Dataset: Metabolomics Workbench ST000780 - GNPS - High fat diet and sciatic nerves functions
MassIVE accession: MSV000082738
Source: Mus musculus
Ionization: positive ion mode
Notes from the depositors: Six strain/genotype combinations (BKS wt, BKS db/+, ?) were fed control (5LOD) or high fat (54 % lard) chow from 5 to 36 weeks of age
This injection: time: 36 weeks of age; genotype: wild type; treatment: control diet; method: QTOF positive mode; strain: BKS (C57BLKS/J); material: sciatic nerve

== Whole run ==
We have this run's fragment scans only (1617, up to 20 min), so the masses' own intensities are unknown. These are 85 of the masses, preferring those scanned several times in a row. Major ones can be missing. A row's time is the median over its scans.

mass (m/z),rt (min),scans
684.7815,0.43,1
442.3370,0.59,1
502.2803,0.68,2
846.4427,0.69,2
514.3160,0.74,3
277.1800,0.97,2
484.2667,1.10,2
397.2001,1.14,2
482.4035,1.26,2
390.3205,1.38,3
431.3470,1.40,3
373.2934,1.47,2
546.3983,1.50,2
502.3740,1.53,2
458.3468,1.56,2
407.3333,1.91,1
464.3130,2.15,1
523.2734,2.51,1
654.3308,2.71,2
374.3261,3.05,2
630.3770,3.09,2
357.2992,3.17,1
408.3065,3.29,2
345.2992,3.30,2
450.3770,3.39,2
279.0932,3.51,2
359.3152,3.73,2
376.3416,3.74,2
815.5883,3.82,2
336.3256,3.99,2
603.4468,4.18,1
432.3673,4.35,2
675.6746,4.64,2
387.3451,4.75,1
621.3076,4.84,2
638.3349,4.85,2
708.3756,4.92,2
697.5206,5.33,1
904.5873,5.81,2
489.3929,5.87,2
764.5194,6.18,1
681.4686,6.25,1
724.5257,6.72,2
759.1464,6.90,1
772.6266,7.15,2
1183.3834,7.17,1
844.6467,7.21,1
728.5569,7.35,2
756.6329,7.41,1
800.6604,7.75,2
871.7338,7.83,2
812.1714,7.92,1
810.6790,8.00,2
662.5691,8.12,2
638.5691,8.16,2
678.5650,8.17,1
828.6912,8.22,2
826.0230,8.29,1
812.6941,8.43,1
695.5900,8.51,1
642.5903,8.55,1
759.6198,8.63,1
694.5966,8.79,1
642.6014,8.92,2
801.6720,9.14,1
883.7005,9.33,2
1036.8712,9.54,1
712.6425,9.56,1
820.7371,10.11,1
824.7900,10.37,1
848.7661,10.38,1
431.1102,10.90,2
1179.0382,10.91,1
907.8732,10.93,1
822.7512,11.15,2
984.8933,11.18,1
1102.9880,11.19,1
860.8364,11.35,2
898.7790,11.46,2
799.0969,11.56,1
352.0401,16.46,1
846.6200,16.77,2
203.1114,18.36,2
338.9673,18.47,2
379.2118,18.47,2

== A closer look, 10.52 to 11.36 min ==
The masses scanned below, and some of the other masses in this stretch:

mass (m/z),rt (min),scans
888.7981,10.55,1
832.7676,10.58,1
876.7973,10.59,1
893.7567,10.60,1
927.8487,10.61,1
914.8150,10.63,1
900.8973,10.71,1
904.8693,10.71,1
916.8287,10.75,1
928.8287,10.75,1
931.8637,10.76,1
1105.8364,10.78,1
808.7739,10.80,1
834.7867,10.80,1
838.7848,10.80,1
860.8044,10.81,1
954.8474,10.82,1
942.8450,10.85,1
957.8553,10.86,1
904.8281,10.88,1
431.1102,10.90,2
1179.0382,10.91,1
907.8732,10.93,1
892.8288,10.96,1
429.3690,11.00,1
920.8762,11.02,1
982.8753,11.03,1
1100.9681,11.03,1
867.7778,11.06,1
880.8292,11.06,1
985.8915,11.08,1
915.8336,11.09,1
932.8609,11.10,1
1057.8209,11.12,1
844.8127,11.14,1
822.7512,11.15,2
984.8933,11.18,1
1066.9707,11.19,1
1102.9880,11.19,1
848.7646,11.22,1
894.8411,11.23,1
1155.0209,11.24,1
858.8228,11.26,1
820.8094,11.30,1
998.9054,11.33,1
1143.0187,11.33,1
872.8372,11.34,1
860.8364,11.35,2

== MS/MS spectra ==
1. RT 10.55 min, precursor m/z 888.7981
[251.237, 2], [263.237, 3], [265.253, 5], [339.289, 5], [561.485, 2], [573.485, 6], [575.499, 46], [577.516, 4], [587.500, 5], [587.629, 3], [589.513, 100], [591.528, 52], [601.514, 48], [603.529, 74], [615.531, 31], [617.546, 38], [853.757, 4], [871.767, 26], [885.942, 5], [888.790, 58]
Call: Fragments: 615.531 C40H71O4+, 573.485 C37H65O4+, 339.289 C21H39O3+, 265.253 C18H33O+. The ion is best explained as C56H106NO6+.

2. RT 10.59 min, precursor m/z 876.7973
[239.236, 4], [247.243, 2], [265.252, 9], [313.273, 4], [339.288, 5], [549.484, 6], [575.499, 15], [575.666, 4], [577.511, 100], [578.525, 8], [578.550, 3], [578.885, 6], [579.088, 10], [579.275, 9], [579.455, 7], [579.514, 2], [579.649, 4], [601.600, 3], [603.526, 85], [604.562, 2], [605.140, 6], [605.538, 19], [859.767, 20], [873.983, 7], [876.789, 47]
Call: Peaks explained: 339.288 C21H39O3+, 265.252 C18H33O+. The ion is C55H106NO6+. Confidence 0.99.

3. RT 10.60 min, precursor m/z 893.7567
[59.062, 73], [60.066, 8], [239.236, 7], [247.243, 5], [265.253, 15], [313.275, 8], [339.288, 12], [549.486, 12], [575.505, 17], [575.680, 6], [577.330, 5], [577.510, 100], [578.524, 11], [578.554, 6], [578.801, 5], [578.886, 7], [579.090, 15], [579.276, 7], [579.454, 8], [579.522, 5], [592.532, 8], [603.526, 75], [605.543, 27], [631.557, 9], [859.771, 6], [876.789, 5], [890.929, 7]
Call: The ion is C56H102NaO6+. Another ion of the same compound would help confirm this.

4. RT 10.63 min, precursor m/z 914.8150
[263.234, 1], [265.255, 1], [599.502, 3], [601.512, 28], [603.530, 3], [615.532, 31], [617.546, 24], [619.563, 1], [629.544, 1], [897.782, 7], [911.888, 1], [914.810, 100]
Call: Level 4: C58H108NO6+.

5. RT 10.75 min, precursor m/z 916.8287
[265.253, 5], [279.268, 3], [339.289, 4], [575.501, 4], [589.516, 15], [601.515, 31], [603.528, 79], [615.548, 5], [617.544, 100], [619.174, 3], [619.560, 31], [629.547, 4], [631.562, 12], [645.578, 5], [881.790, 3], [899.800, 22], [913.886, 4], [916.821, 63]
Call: The ion is best explained as C58H110NO6+.

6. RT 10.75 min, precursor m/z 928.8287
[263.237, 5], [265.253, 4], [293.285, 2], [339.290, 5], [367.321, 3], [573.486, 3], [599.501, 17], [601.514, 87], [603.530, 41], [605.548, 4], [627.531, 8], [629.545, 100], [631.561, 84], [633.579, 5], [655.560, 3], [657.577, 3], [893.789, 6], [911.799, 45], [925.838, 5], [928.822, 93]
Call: Precursor ion composition C59H110NO6+; no structure assigned.

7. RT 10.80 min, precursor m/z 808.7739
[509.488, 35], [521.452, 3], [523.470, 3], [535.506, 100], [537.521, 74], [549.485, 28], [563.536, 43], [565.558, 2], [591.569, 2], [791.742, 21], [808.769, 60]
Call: Formula only (level 4): ion C51H102NO5+; adduct uncertain.

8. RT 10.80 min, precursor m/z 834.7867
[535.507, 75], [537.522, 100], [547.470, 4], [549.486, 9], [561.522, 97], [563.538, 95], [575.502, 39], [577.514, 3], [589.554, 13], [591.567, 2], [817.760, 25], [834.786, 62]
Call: Peaks explained: 563.538 C37H71O3+, 561.522 C37H69O3+, 537.522 C35H69O3+. Ion C53H104NO5+, likely [M+NH4]+ of C53H100O5; structure open. Confidence 0.99. Likely class: Glycerolipids.

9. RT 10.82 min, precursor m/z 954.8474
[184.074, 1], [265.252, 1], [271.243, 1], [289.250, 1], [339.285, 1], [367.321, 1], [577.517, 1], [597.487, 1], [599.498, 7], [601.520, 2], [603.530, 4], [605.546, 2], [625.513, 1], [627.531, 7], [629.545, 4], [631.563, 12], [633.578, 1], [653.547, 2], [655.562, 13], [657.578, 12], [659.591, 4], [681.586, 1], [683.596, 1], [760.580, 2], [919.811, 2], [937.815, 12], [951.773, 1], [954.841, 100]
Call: Precursor ion composition C61H112NO6+; no structure assigned.

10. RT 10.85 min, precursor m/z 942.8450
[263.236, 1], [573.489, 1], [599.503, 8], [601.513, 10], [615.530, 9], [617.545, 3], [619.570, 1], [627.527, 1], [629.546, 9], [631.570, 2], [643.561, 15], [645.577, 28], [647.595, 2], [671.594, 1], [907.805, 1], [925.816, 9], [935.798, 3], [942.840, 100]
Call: The ion is best explained as C60H112NO6+.

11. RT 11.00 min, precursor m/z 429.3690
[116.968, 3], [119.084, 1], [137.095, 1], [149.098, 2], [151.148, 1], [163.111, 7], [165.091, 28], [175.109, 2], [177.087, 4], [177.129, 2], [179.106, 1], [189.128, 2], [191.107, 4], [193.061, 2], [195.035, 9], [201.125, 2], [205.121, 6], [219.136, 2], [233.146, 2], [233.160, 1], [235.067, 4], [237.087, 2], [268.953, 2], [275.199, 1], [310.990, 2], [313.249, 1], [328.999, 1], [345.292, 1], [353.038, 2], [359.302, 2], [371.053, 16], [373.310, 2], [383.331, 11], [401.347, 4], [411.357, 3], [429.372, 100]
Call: The ion is C29H49O2+. Confidence 0.97. Likely class: Prenol lipids. Possibly formed in the source.

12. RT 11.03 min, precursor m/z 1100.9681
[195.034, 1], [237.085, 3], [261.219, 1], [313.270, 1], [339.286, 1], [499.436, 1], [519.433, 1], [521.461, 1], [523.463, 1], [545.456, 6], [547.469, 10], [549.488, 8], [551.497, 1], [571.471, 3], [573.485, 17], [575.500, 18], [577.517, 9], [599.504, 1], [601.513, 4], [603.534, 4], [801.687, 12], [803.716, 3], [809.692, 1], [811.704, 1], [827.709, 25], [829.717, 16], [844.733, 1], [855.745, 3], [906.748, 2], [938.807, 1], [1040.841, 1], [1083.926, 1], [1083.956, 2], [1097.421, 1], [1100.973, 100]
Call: Best ion formula, uncertain: C69H130NO8+.

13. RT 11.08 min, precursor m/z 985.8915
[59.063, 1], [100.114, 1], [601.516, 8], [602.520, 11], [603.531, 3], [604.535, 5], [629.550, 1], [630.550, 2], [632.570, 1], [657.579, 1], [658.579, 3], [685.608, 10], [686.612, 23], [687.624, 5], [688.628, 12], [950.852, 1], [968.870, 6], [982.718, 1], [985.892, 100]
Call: Precursor loses NH3 to 968.870. Best ion formula, uncertain: C62H117N2O6+. Another ion of the same compound would help confirm this. Confidence 0.78.

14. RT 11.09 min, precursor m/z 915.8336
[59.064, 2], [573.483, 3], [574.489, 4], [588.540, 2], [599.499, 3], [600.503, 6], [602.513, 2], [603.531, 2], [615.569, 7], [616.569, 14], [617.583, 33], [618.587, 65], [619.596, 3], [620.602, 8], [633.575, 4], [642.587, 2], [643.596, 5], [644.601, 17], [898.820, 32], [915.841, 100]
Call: The ion is C59H111O6+. Another ion of the same compound would help confirm this.

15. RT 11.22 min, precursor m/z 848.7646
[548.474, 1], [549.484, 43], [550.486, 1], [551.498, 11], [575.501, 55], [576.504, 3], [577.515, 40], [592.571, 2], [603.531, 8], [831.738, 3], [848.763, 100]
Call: Best ion formula, uncertain: C53H100NO6+. The selected precursor is its M+2 isotope peak.

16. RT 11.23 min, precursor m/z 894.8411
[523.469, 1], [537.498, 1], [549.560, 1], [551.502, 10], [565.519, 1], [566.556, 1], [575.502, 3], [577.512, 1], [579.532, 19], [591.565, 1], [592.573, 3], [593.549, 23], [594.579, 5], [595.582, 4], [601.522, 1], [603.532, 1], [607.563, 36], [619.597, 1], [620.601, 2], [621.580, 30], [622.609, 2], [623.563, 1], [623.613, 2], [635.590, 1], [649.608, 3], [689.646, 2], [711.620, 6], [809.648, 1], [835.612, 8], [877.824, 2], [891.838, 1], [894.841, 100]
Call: Assigned product ions: 621.580 C40H77O4+, 607.563 C39H75O4+, 593.549 C38H73O4+, 579.532 C37H71O4+. [M+NH4]+ of TG 53:0, C56H108O6 (rule-based lipid annotation).

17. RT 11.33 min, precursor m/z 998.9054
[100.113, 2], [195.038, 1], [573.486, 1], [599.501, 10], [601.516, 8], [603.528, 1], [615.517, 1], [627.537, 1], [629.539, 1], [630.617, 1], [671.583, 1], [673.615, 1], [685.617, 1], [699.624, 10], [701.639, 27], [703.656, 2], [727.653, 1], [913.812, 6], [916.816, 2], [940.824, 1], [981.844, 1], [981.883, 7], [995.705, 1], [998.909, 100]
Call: Precursor loses NH3 to 981.883. The ion is C64H120NO6+. Confidence 0.99. Likely class: Glycerolipids.

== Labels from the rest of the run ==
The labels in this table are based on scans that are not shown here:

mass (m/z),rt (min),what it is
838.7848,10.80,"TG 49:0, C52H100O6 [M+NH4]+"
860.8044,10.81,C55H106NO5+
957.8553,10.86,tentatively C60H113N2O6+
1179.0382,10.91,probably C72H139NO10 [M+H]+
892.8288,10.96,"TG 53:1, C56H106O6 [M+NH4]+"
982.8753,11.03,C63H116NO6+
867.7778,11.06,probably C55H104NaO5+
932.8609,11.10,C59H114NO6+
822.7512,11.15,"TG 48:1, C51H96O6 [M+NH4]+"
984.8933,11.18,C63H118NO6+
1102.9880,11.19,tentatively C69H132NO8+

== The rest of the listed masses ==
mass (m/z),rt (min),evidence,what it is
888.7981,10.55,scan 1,C56H106NO6+
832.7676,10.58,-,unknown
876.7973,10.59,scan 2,C55H106NO6+
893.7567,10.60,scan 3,probably C56H102NaO6+
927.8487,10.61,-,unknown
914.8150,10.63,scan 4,C58H108NO6+
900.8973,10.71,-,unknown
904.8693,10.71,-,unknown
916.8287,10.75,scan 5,C58H110NO6+
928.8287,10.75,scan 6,C59H110NO6+
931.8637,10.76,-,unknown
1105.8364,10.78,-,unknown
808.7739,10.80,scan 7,C51H102NO5+
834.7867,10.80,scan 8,probably C53H100O5 [M+NH4]+
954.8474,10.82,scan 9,C61H112NO6+
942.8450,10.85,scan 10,C60H112NO6+
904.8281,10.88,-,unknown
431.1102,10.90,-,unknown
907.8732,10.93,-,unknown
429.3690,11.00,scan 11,C29H49O2+
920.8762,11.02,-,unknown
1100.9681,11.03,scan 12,tentatively C69H130NO8+
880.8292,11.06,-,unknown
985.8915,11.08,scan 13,tentatively C62H117N2O6+
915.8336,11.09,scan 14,probably C59H111O6+
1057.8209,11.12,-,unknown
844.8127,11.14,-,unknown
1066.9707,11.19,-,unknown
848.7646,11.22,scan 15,perhaps an isotope peak of C53H100NO6+
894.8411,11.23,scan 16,"TG 53:0, C56H108O6 [M+NH4]+"
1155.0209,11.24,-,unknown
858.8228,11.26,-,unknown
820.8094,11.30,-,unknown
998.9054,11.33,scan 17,C64H120NO6+
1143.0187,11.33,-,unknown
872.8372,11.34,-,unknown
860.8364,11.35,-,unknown